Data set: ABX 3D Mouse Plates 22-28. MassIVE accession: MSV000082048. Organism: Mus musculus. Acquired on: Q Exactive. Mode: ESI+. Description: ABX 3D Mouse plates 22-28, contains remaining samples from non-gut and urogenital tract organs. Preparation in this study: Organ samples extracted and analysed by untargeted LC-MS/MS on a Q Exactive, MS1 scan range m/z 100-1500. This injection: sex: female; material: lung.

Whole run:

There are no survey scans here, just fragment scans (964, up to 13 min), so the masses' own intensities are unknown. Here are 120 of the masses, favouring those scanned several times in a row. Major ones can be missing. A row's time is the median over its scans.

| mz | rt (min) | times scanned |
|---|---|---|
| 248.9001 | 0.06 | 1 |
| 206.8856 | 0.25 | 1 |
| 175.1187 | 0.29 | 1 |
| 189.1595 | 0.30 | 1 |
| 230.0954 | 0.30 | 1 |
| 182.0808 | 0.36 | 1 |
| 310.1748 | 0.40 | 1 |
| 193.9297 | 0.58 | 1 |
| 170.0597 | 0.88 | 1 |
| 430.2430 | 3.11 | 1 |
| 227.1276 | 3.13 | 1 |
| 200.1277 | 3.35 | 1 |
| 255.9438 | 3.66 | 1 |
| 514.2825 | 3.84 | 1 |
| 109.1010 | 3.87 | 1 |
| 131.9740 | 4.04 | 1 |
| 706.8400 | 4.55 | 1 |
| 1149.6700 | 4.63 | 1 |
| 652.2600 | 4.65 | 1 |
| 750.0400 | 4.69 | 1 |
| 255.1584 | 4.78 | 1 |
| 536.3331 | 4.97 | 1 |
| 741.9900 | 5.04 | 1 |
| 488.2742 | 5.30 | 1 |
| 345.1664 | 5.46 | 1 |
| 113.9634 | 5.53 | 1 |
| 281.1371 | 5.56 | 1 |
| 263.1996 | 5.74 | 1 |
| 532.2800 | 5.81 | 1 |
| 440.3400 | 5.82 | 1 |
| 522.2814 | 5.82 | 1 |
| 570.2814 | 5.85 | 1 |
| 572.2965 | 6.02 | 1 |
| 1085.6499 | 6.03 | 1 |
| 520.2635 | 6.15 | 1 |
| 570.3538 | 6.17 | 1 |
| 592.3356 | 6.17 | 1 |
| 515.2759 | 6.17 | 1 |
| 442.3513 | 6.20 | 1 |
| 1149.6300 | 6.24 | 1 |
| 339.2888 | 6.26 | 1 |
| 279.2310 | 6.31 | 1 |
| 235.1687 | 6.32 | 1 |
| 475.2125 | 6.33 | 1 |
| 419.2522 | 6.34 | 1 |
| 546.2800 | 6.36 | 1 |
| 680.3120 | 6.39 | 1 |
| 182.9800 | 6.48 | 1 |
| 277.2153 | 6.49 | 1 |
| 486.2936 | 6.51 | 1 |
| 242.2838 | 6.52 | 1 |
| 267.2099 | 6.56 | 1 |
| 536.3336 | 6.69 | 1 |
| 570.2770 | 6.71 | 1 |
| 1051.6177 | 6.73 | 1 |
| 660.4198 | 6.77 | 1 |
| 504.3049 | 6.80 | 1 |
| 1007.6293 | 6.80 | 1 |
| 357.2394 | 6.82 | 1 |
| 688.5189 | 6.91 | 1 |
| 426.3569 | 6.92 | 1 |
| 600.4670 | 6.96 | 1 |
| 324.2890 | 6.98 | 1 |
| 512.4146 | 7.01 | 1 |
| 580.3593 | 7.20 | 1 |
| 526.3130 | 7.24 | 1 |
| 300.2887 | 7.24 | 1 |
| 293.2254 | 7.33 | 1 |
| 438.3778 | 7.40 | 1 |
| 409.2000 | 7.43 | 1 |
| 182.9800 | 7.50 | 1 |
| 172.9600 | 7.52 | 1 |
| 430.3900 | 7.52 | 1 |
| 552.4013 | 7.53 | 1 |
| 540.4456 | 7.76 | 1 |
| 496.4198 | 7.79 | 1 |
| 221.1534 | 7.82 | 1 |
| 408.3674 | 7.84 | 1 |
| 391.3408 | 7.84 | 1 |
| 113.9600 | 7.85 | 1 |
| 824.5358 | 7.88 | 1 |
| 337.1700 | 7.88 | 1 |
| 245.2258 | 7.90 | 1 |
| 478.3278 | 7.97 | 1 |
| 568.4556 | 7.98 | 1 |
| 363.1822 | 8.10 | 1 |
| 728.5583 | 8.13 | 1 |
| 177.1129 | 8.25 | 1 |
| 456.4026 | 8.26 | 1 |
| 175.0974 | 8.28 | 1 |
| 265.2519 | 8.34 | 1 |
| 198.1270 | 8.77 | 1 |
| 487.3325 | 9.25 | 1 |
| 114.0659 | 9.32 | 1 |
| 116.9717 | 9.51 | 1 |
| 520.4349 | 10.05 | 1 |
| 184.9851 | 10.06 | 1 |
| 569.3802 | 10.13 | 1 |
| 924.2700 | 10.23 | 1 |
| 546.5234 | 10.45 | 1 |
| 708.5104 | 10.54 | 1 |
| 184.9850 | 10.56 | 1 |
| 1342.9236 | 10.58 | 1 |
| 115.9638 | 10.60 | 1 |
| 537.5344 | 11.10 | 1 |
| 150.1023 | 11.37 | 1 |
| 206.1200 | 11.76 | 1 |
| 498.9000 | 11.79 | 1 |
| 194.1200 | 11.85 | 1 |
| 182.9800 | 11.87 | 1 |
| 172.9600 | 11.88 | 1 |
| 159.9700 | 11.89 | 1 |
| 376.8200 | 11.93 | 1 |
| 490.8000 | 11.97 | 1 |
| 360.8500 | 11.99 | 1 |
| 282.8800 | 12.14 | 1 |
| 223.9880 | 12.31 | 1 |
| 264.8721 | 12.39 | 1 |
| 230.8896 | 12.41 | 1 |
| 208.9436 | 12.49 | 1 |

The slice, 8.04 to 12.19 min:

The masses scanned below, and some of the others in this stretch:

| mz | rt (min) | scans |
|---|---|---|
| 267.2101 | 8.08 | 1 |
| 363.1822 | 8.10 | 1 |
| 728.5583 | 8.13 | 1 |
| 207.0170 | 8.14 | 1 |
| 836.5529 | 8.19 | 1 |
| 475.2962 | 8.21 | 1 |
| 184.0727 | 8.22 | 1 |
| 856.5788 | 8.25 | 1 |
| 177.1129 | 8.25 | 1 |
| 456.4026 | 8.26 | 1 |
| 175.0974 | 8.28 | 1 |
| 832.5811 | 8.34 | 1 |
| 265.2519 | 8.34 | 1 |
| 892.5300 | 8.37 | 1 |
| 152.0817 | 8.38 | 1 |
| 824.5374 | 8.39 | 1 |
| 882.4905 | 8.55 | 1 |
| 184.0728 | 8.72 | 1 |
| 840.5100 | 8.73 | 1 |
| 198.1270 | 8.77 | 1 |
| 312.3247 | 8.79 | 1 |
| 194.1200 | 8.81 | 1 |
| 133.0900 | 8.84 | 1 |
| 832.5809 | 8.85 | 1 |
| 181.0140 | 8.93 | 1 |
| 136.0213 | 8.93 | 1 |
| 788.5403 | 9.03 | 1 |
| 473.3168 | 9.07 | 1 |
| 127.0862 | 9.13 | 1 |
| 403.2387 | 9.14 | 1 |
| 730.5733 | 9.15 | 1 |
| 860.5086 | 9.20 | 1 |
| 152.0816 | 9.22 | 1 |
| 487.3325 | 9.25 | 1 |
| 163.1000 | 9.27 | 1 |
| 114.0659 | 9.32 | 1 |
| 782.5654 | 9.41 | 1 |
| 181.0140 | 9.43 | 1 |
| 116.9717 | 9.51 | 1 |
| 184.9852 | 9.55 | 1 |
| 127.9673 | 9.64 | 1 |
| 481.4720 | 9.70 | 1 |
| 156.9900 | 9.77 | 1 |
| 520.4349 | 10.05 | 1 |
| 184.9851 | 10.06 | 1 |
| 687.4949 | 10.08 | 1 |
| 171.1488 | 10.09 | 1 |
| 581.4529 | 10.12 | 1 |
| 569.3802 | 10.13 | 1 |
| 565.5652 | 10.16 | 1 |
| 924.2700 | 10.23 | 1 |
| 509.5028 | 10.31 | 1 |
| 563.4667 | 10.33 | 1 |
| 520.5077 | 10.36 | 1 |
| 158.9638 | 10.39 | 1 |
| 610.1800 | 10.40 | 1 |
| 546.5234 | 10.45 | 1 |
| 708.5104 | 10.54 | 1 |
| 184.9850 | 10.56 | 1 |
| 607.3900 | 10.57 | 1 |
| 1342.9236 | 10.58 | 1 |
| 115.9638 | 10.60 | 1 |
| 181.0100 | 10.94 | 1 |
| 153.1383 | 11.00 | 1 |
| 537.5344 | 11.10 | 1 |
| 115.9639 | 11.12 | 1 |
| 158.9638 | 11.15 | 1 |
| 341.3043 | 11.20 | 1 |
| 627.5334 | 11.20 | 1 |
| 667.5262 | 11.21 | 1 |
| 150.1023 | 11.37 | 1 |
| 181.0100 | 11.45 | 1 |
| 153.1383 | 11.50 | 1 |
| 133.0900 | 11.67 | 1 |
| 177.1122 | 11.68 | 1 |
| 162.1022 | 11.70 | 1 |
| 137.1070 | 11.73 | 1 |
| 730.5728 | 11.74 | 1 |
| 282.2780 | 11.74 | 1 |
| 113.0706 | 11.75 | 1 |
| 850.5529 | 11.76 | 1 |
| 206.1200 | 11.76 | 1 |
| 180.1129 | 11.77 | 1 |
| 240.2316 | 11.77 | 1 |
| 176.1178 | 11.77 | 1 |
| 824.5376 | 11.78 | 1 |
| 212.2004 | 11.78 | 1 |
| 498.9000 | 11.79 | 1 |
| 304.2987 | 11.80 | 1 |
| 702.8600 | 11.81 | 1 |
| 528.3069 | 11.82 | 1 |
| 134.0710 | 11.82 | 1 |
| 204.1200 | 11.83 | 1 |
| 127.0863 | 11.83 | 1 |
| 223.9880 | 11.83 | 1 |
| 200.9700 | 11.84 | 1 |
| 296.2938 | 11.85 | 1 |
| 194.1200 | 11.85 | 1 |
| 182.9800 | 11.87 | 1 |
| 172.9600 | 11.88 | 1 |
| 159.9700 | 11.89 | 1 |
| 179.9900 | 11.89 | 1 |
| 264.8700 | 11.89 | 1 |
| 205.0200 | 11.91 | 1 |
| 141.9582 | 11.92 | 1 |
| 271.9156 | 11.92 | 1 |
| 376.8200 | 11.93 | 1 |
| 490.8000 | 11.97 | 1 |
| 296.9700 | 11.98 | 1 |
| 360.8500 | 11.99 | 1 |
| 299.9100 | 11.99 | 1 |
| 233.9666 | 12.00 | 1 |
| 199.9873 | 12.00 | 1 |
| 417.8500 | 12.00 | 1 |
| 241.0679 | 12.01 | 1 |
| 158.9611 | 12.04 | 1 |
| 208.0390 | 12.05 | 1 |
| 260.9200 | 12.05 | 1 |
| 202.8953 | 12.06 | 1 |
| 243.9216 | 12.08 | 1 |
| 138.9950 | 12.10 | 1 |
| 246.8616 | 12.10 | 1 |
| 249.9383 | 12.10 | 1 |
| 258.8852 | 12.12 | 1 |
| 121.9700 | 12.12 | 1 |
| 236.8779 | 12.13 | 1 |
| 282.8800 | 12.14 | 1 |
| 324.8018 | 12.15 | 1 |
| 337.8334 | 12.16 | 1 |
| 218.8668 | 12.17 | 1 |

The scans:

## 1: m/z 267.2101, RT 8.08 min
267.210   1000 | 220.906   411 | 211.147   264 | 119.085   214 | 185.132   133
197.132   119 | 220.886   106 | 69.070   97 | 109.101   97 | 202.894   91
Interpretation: The ion is C20H27+. Confidence 0.99.
Annotated peaks:
- m/z 69.070 C5H9+
- m/z 109.101 C8H13+
- m/z 119.085 C9H11+
- m/z 185.132 C14H17+ loss of C6H10
- m/z 197.132 C15H17+ loss of C5H10
- m/z 211.147 C16H19+ loss of C4H8
- m/z 267.210 C20H27+ precursor

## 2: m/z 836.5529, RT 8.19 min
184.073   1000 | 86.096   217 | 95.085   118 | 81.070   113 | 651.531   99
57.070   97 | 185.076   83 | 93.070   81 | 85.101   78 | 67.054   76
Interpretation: Best ion formula, uncertain: C48H80NNaO7P+. This ion alone may not settle the call. Confidence 0.57.
Annotated peaks:
- m/z 57.070 C4H9+
- m/z 67.054 C5H7+
- m/z 81.070 C6H9+
- m/z 85.101 C6H13+
- m/z 86.096 C5H12N+
- m/z 93.070 C7H9+
- m/z 95.085 C7H11+

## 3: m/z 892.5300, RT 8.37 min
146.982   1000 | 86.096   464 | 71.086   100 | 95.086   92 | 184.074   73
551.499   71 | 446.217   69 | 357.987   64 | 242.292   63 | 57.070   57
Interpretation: Small ions: 95.086 C7H11+, 86.096 C5H12N+, 71.086 C5H11+, 57.070 C4H9+. No confident formula. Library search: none.

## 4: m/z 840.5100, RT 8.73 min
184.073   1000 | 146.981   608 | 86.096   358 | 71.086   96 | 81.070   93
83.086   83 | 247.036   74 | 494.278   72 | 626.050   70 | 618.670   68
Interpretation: Small ions: 86.096 C5H12N+, 83.086 C6H11+, 81.070 C6H9+, 71.086 C5H11+. No confident formula. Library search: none.

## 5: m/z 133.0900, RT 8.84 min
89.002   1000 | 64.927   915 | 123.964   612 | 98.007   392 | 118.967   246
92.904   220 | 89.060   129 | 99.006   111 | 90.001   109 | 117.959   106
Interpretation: No confident formula. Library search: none.

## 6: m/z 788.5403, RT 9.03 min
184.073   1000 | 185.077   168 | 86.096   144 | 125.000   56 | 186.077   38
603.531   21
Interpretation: Likely the lipid PS 36:2 (C42H78NO10P, [M+H]+). Confidence 0.86.
Annotated peaks:
- m/z 86.096 C5H12N+
- m/z 125.000 C2H6O4P+
- m/z 184.073 C5H15NO4P+

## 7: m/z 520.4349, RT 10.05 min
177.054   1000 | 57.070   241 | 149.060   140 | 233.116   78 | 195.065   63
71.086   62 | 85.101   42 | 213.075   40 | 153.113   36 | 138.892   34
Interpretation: Likely formula C32H54O4 ([M+NH4]+, ion C32H58NO4+). Confidence 0.98.
Annotated peaks:
- m/z 57.070 C4H9+
- m/z 71.086 C5H11+
- m/z 85.101 C6H13+
- m/z 149.060 C9H9O2+
- m/z 177.054 C10H9O3+
- m/z 195.065 C10H11O4+
- m/z 233.116 C14H17O3+

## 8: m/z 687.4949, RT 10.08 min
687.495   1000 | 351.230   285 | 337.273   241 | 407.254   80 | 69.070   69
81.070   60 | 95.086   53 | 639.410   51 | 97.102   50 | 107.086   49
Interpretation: Ranked ion formulas (unconfirmed): C38H72O8P+, score 0.83. Top candidate: [M+H]+ of C38H71O8P. Under C38H72O8P+: assigned ions: 407.254 C20H40O6P+, 337.273 C21H37O3+, 107.086 C8H11+, 97.102 C7H13+, 95.086 C7H11+, 81.070 C6H9+, 69.070 C5H9+. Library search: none.

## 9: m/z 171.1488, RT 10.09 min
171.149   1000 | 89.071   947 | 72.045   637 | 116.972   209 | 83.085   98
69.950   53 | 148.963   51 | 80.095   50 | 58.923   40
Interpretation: Likely formula C9H18N2O ([M+H]+, ion C9H19N2O+). Confidence 0.92.
Structure candidates for C9H18N2O [M+H]+, most likely first:
- 3-Cyclohexyl-1,1-dimethylurea, CN(C)C(=O)NC1CCCCC1 (0.42)
- none of these (0.58)
Annotated peaks:
- m/z 72.045 C3H6NO+ loss of C6H13N
- m/z 83.085 C6H11+ loss of C3H8N2O
- m/z 89.071 C3H9N2O+ loss of C6H10
- m/z 171.149 C9H19N2O+ precursor

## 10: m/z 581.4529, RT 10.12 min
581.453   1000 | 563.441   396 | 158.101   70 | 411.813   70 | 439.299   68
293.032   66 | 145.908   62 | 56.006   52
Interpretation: Ranked ion formulas (unconfirmed): C33H61N2O6+, score 0.10. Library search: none.

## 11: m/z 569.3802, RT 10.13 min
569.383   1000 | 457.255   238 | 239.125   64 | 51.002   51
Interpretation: Likely formula C33H54O6 ([M+Na]+, ion C33H54NaO6+). Confidence 0.89.
Structure candidates for C33H54O6 [M+Na]+, most likely first:
- Tris(2-ethylhexyl)trimellitate, CCCCC(CC)COC(=O)c1ccc(C(=O)OCC(CC)CCCC)c(C(=O)OCC(CC)CCCC)c1 (0.40)
- trioctyl benzene-1,2,4-tricarboxylate, CCCCCCCCOC(=O)c1ccc(C(=O)OCCCCCCCC)c(C(=O)OCCCCCCCC)c1 (0.15)
- trioctan-2-yl benzene-1,2,4-tricarboxylate, CCCCCCC(C)OC(=O)c1ccc(C(=O)OC(C)CCCCCC)c(C(=O)OC(C)CCCCCC)c1 (0.14)
- tris(6-methylheptyl) benzene-1,2,4-tricarboxylate, CC(C)CCCCCOC(=O)c1ccc(C(=O)OCCCCCC(C)C)c(C(=O)OCCCCCC(C)C)c1 (0.09)
- trioctan-3-yl benzene-1,2,4-tricarboxylate, CCCCCC(CC)OC(=O)c1ccc(C(=O)OC(CC)CCCCC)c(C(=O)OC(CC)CCCCC)c1 (0.04)
- none of these (0.18)
Annotated peaks:
- m/z 239.125 C11H20NaO4+
- m/z 457.255 C25H38NaO6+
- m/z 569.383 C33H54NaO6+ precursor

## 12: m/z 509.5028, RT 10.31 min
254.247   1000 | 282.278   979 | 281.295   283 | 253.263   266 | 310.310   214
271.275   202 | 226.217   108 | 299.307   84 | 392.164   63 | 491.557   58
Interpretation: Likely formula C32H64N2O2 ([M+H]+, ion C32H65N2O2+). Confidence 0.92. Likely class: Fatty Acyls.
Structure candidates for C32H64N2O2 [M+H]+, most likely first:
- N-[2-(tetradecanoylamino)ethyl]hexadecanamide, CCCCCCCCCCCCCCCC(=O)NCCNC(=O)CCCCCCCCCCCCC (0.50)
- none of these (0.50)
Annotated peaks:
- m/z 226.217 C14H28NO+
- m/z 253.263 C16H33N2+
- m/z 254.247 C16H32NO+
- m/z 271.275 C16H35N2O+
- m/z 281.295 C18H37N2+
- m/z 310.310 C20H40NO+

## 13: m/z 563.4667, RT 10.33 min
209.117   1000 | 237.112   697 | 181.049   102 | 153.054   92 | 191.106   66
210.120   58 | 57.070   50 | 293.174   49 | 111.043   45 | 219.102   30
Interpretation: The ion is C35H63O5+. Confidence 0.98.
Annotated peaks:
- m/z 57.070 C4H9+
- m/z 111.043 C6H7O2+
- m/z 153.054 C8H9O3+
- m/z 181.049 C9H9O4+
- m/z 191.106 C12H15O2+
- m/z 209.117 C12H17O3+
- m/z 237.112 C13H17O4+
- m/z 293.174 C17H25O4+

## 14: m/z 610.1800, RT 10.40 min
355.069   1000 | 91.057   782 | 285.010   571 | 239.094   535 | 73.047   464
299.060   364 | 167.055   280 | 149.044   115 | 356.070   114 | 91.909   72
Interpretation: Likely siloxane background ion. Confidence 0.95.

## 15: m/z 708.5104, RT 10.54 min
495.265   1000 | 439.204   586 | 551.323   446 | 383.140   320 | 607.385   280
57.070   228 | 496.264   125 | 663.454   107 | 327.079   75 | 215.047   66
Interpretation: Precursor loses C2H7N to 663.454. Small ions: 57.070 C4H9+. No confident formula. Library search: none.

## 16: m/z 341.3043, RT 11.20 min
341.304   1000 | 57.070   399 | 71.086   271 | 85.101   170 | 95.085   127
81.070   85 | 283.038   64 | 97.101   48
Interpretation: The ion is C21H41O3+. Confidence 1.00. Likely class: Glycerolipids.
Annotated peaks:
- m/z 57.070 C4H9+
- m/z 71.086 C5H11+
- m/z 81.070 C6H9+
- m/z 85.101 C6H13+
- m/z 95.085 C7H11+
- m/z 97.101 C7H13+
- m/z 341.304 C21H41O3+ precursor

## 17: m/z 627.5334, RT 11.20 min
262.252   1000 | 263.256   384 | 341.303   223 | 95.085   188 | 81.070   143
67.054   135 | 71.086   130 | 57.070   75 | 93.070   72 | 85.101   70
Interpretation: Best ion formula, uncertain: C41H71O4+. The call may need more than this one scan. Much of the strong signal is not assigned to this ion.

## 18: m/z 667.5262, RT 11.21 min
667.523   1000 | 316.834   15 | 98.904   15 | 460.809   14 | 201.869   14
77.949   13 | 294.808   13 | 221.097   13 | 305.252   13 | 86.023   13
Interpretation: Likely inorganic or metal-containing ion. Confidence 0.65.

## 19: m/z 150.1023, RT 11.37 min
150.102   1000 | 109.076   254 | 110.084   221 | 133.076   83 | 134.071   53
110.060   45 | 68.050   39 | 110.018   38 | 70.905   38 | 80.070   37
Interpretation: The ion is C8H12N3+. Confidence 1.00.
Annotated peaks:
- m/z 68.050 C4H6N+ loss of C4H6N2
- m/z 109.076 C6H9N2+ loss of C2H3N
- m/z 133.076 C8H9N2+ loss of NH3
- m/z 134.071 C7H8N3+ loss of CH4
- m/z 150.102 C8H12N3+ precursor

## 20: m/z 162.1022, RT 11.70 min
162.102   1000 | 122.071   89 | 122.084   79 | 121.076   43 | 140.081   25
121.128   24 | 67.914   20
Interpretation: The ion is C9H12N3+. Confidence 0.99.
Annotated peaks:
- m/z 121.076 C7H9N2+ loss of C2H3N
- m/z 122.071 C6H8N3+ loss of C3H4
- m/z 122.084 C7H10N2+•
- m/z 162.102 C9H12N3+ precursor

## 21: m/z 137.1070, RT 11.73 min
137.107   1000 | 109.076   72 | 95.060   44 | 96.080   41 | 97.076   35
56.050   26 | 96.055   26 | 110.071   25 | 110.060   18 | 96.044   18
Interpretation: The ion is C8H13N2+. Confidence 0.98.
Annotated peaks:
- m/z 56.050 C3H6N+ loss of C5H7N
- m/z 95.060 C5H7N2+ loss of C3H6
- m/z 96.080 C6H10N+ loss of C2H3N
- m/z 97.076 C5H9N2+ loss of C3H4
- m/z 109.076 C6H9N2+ loss of C2H4
- m/z 137.107 C8H13N2+ precursor

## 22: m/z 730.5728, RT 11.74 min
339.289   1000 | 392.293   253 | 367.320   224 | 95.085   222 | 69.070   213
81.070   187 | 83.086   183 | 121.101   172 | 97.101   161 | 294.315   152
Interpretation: The ion is C41H81NO7P+. Confidence 1.00. Likely class: Glycerophospholipids.
Annotated peaks:
- m/z 69.070 C5H9+
- m/z 81.070 C6H9+
- m/z 83.086 C6H11+
- m/z 95.085 C7H11+
- m/z 97.101 C7H13+
- m/z 121.101 C9H13+
- m/z 294.315 C20H40N+
- m/z 339.289 C21H39O3+
- m/z 367.320 C23H43O3+

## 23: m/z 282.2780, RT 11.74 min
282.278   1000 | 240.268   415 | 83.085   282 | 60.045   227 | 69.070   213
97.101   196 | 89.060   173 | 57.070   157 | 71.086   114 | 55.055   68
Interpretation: The ion is C18H36NO+. Confidence 1.00.
Structure candidates, most likely first:
- N-[(E)-hexadec-2-enyl]acetamide, CCCCCCCCCCCCCC=CCNC(C)=O as [M+H]+ (0.44)
- N-[(2S,3R)-3-hydroxyhexadecan-2-yl]acetamide, CCCCCCCCCCCCCC(O)C(C)NC(C)=O as [M+H-H2O]+ (0.08)
- none of these (0.48)
Annotated peaks:
- m/z 55.055 C4H7+
- m/z 57.070 C4H9+
- m/z 60.045 C2H6NO+
- m/z 69.070 C5H9+
- m/z 71.086 C5H11+
- m/z 83.085 C6H11+
- m/z 97.101 C7H13+
- m/z 240.268 C16H34N+ loss of C2H2O
- m/z 282.278 C18H36NO+ precursor

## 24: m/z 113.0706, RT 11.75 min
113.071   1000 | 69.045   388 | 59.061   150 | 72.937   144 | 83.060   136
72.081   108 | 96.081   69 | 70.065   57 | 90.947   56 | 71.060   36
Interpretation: Likely formula C5H8N2O ([M+H]+, ion C5H9N2O+). Confidence 0.90.
Structure candidates for C5H8N2O [M+H]+, most likely first:
- OCCn1ccnc1 (0.18)
- none of these (0.82)
Annotated peaks:
- m/z 59.061 C2H7N2+ loss of C3H2O
- m/z 69.045 C3H5N2+ loss of C2H4O
- m/z 70.065 C4H8N+ loss of HNCO
- m/z 71.060 C3H7N2+ loss of C2H2O
- m/z 83.060 C4H7N2+ loss of CH2O
- m/z 113.071 C5H9N2O+ precursor

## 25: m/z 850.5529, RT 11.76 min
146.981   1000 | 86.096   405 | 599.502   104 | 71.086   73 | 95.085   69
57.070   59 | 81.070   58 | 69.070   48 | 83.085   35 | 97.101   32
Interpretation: Small ions: 95.085 C7H11+, 86.096 C5H12N+, 81.070 C6H9+, 71.086 C5H11+, 57.070 C4H9+. Commonly read as 86.096 (leucine or isoleucine immonium), though other structures fit. No confident formula. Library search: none.

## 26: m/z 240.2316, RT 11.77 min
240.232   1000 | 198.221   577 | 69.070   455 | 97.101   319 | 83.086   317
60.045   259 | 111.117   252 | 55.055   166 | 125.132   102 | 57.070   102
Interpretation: The ion is C15H30NO+. Confidence 1.00.
Annotated peaks:
- m/z 55.055 C4H7+
- m/z 57.070 C4H9+
- m/z 60.045 C2H6NO+
- m/z 69.070 C5H9+
- m/z 83.086 C6H11+
- m/z 97.101 C7H13+
- m/z 111.117 C8H15+
- m/z 125.132 C9H17+
- m/z 198.221 C13H28N+ loss of C2H2O
- m/z 240.232 C15H30NO+ precursor

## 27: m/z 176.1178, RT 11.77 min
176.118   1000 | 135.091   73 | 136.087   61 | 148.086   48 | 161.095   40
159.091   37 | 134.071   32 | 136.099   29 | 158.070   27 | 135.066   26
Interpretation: The ion is C10H14N3+. Confidence 0.99.
Annotated peaks:
- m/z 134.071 C7H8N3+ loss of C3H6
- m/z 135.091 C8H11N2+ loss of C2H3N
- m/z 136.087 C7H10N3+ loss of C3H4
- m/z 136.099 C8H12N2+•
- m/z 148.086 C8H10N3+ loss of C2H4
- m/z 159.091 C10H11N2+ loss of NH3
- m/z 161.095 C9H11N3+•
- m/z 176.118 C10H14N3+ precursor

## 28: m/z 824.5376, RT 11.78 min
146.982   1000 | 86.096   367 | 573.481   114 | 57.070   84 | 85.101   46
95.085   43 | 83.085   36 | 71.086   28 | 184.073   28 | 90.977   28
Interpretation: Small ions: 86.096 C5H12N+, 57.070 C4H9+. No confident formula. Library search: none.

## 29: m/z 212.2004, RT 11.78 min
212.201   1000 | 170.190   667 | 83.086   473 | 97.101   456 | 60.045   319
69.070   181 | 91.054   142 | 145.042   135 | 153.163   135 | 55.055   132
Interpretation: The ion is C13H26NO+. Confidence 1.00.
Annotated peaks:
- m/z 55.055 C4H7+
- m/z 60.045 C2H6NO+
- m/z 69.070 C5H9+
- m/z 83.086 C6H11+
- m/z 91.054 C7H7+
- m/z 97.101 C7H13+
- m/z 153.163 C11H21+ loss of C2H5NO
- m/z 170.190 C11H24N+ loss of C2H2O
- m/z 212.201 C13H26NO+ precursor

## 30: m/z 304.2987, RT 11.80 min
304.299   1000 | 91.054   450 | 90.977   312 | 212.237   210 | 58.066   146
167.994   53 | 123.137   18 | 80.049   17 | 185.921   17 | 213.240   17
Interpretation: Benzododecinium, CCCCCCCCCCCC[N+](C)(C)Cc1ccccc1 or a close isomer (C21H38N, [M]+). Confidence 0.91.
Structure candidates for C21H38N [M]+, most likely first:
- Benzododecinium, CCCCCCCCCCCC[N+](C)(C)Cc1ccccc1 (0.46)
- none of these (0.54)
Annotated peaks:
- m/z 58.066 C3H8N+
- m/z 91.054 C7H7+
- m/z 212.237 C14H30N+ loss of C7H8
- m/z 304.299 C21H38N+ precursor

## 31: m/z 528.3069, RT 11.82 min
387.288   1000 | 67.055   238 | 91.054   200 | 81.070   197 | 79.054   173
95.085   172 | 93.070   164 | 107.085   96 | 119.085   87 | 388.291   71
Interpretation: LPE 22:5, C27H46NO7P, [M+H]+; lysophosphatidylethanolamine by its class-specific fragments. Double-bond position and branching are not determined.
Annotated peaks:
- m/z 67.055 C5H7+
- m/z 79.054 C6H7+
- m/z 81.070 C6H9+
- m/z 91.054 C7H7+
- m/z 93.070 C7H9+
- m/z 95.085 C7H11+
- m/z 107.085 C8H11+
- m/z 119.085 C9H11+
- m/z 387.288 C25H39O3+

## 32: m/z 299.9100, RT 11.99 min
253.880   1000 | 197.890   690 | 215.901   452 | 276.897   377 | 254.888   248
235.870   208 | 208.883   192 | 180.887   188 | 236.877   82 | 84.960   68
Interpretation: Likely inorganic or metal-containing ion. Confidence 0.80.

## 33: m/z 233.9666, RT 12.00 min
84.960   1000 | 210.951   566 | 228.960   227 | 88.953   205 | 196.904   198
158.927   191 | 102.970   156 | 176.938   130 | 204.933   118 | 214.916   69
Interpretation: Likely inorganic or metal-containing ion. Confidence 0.80.

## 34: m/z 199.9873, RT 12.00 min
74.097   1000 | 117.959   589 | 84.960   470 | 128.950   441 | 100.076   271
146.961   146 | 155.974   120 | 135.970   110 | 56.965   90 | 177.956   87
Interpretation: Likely inorganic or metal-containing ion. Confidence 0.80.

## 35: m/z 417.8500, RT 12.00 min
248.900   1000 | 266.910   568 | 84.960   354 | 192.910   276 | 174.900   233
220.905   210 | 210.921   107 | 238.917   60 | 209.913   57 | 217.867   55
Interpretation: Likely inorganic or metal-containing ion. Confidence 0.80.

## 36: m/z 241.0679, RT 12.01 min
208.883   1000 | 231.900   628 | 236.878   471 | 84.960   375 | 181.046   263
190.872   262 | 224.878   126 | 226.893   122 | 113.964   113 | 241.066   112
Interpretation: The ion is C9H14NaO6+. Much of the strong signal is not assigned to this ion.

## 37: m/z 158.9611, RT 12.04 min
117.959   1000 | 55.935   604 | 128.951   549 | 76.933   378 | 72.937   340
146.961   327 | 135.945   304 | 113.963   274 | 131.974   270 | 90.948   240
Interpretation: Likely inorganic or metal-containing ion. Confidence 0.80.

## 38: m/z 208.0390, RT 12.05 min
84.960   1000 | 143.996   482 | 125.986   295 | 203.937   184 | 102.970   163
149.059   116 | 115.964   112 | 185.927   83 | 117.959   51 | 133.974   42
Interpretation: Likely calcium adduct ion: CaC7H10N3O2+. Confidence 0.80.

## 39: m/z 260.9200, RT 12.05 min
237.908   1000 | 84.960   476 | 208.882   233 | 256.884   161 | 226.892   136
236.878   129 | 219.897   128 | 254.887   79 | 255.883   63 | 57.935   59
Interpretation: Likely inorganic or metal-containing ion. Confidence 0.80.

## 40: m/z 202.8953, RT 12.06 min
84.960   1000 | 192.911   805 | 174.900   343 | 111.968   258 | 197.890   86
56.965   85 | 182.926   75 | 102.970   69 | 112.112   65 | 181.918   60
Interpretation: Likely inorganic or metal-containing ion. Confidence 0.80.

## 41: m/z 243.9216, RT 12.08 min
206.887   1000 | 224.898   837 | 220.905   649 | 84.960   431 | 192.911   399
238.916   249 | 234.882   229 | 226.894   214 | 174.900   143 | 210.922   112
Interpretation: Likely inorganic or metal-containing ion. Confidence 0.80.

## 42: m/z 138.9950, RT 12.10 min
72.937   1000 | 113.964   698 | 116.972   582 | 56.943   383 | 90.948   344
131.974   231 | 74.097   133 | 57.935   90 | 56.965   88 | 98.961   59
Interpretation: Likely inorganic or metal-containing ion. Confidence 0.80.

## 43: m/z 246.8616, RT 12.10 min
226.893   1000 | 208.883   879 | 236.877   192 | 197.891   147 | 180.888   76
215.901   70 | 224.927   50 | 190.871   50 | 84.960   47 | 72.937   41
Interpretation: Likely inorganic or metal-containing ion. Confidence 0.80.

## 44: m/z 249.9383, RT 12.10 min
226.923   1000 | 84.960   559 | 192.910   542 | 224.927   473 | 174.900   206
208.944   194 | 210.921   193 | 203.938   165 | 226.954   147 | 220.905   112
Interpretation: Likely inorganic or metal-containing ion. Confidence 0.80.

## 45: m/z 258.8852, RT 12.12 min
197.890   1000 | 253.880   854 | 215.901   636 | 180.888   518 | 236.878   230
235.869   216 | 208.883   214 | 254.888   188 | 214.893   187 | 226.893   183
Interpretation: Likely inorganic or metal-containing ion. Confidence 0.80.

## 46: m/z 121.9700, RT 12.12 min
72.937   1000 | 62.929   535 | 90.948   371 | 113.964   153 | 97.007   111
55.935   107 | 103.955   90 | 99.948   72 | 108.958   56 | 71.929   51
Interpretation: Likely inorganic or metal-containing ion. Confidence 0.80.

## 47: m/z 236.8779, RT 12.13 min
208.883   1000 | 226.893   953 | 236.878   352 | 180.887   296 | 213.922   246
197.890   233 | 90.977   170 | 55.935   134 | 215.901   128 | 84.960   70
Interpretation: Likely inorganic or metal-containing ion. Confidence 0.80.

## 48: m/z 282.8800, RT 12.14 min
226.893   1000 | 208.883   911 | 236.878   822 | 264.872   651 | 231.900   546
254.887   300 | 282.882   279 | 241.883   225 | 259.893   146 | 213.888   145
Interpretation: Likely inorganic or metal-containing ion. Confidence 0.80.

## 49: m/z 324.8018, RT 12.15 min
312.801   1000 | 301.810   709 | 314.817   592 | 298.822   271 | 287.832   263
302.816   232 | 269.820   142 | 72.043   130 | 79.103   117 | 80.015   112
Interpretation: Likely inorganic or metal-containing ion. Confidence 0.80.

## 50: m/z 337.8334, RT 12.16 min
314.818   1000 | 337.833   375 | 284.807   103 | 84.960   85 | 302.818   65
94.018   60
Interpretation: Likely inorganic or metal-containing ion. A better scan would help confirm this. Confidence 0.78.

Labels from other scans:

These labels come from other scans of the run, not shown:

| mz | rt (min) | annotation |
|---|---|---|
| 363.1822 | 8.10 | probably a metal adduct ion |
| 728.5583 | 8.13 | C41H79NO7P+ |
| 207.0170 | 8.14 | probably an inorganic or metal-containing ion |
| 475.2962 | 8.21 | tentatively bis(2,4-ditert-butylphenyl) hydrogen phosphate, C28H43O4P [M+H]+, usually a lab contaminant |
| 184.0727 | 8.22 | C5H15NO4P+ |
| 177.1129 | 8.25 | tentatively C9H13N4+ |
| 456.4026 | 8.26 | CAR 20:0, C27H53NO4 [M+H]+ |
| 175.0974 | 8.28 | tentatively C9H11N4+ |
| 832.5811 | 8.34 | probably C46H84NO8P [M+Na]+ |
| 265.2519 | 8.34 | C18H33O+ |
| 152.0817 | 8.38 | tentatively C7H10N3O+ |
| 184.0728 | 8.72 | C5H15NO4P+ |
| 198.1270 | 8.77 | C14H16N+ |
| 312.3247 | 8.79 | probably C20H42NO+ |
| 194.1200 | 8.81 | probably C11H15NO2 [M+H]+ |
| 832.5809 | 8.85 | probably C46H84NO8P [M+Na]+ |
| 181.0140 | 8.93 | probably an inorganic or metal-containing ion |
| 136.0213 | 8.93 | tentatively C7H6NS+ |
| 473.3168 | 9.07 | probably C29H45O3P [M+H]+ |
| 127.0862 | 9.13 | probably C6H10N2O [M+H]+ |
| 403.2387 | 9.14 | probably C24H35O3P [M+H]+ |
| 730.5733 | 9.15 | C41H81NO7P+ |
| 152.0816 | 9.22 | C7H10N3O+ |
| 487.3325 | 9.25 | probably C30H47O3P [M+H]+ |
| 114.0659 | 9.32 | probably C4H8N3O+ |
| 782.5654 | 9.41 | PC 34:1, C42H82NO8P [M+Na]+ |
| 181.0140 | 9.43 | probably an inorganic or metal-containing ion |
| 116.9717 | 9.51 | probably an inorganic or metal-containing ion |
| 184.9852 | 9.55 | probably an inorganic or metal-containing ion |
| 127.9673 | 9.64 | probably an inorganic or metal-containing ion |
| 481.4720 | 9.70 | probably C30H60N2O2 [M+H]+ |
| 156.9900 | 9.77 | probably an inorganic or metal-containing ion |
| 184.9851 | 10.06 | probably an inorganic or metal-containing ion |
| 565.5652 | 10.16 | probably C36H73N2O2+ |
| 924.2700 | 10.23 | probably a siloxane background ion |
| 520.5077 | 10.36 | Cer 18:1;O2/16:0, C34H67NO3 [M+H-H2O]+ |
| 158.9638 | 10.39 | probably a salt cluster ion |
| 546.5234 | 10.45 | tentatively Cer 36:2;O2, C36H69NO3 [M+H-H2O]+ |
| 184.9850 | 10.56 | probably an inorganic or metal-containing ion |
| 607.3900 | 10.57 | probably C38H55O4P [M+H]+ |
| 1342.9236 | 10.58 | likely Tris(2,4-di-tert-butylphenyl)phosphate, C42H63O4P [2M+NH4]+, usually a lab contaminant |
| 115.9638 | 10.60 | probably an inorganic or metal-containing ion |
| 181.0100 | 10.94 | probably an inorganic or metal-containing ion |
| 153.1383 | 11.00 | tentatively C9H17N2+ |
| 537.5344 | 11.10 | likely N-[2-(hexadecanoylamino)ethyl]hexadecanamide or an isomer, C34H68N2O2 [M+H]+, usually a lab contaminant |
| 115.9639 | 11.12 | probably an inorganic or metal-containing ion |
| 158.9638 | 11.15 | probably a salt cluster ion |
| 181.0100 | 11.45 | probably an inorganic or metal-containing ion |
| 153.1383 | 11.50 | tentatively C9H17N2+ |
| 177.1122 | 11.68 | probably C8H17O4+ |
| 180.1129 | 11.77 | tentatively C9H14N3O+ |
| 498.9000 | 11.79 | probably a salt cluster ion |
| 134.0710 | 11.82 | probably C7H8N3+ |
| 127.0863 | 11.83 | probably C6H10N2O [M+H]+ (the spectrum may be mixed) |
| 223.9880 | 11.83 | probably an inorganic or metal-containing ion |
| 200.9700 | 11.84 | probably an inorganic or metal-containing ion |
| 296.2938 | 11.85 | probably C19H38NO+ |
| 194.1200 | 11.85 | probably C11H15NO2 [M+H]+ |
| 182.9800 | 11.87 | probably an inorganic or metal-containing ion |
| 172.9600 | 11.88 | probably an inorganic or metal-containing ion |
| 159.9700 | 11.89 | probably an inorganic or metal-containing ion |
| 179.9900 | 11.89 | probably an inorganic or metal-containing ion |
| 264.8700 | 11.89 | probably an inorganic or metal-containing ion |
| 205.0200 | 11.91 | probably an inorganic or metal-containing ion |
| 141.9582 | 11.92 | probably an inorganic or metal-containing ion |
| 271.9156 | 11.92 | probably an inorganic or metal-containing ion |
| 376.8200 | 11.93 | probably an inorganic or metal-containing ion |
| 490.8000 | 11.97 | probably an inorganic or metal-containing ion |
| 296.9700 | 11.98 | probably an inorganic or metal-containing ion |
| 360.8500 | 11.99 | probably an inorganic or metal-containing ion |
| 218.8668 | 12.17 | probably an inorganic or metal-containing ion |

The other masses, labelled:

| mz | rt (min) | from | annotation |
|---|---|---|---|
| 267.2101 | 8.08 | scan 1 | C20H27+ |
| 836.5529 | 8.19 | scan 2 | tentatively C48H80NNaO7P+ |
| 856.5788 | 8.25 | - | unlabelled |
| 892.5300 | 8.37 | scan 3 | unlabelled |
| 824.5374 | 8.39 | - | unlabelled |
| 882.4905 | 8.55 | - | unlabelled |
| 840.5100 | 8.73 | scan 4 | unlabelled |
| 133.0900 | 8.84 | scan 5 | unlabelled |
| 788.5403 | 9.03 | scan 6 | likely PS 36:2, C42H78NO10P [M+H]+ |
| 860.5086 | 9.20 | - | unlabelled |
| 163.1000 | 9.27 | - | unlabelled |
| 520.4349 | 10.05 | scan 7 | probably C32H54O4 [M+NH4]+ |
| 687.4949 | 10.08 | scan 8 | unlabelled |
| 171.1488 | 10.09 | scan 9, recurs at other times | probably C9H18N2O [M+H]+ (perhaps background, or a peak's tail) |
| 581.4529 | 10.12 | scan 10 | unlabelled |
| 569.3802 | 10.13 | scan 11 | probably C33H54O6 [M+Na]+ |
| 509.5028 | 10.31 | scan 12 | probably C32H64N2O2 [M+H]+ |
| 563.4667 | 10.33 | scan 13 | C35H63O5+ |
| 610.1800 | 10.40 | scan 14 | probably a siloxane background ion |
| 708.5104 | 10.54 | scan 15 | unlabelled |
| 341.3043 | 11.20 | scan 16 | C21H41O3+ |
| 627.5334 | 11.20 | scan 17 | tentatively C41H71O4+ (the spectrum may be mixed) |
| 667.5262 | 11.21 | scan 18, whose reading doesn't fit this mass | unlabelled |
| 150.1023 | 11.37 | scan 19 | C8H12N3+ |
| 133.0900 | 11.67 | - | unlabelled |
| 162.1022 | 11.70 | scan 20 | C9H12N3+ |
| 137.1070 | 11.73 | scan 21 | C8H13N2+ |
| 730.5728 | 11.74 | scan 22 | C41H81NO7P+ |
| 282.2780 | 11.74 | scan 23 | C18H36NO+ |
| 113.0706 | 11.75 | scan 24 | probably C5H8N2O [M+H]+ |
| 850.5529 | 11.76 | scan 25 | unlabelled |
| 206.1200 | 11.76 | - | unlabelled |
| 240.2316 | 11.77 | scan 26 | C15H30NO+ |
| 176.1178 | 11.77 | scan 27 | C10H14N3+ |
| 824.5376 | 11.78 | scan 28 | unlabelled |
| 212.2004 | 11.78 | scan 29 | C13H26NO+ |
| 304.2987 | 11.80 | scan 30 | Benzododecinium or an isomer, C21H38N [M]+, usually a lab contaminant |
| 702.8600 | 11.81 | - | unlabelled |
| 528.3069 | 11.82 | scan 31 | LPE 22:5, C27H46NO7P [M+H]+ |
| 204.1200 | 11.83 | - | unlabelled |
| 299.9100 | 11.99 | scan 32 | probably an inorganic or metal-containing ion |
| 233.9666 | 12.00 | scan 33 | probably an inorganic or metal-containing ion |
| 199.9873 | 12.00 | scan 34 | probably an inorganic or metal-containing ion |
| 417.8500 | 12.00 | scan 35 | probably an inorganic or metal-containing ion |
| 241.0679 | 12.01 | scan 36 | probably C9H14NaO6+ (the spectrum may be mixed) |
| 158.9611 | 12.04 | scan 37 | probably an inorganic or metal-containing ion |
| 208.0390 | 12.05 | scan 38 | probably a calcium adduct ion |
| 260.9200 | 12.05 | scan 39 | probably an inorganic or metal-containing ion |
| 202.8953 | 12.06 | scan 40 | probably an inorganic or metal-containing ion |
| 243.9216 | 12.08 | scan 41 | probably an inorganic or metal-containing ion |
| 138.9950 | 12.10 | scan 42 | probably an inorganic or metal-containing ion |
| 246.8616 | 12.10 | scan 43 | probably an inorganic or metal-containing ion |
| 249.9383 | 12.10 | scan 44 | probably an inorganic or metal-containing ion |
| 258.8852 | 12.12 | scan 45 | probably an inorganic or metal-containing ion |
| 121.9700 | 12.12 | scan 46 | probably an inorganic or metal-containing ion |
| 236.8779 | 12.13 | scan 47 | probably an inorganic or metal-containing ion |
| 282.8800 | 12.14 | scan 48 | probably an inorganic or metal-containing ion |
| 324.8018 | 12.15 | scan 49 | probably an inorganic or metal-containing ion |
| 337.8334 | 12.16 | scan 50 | probably an inorganic or metal-containing ion |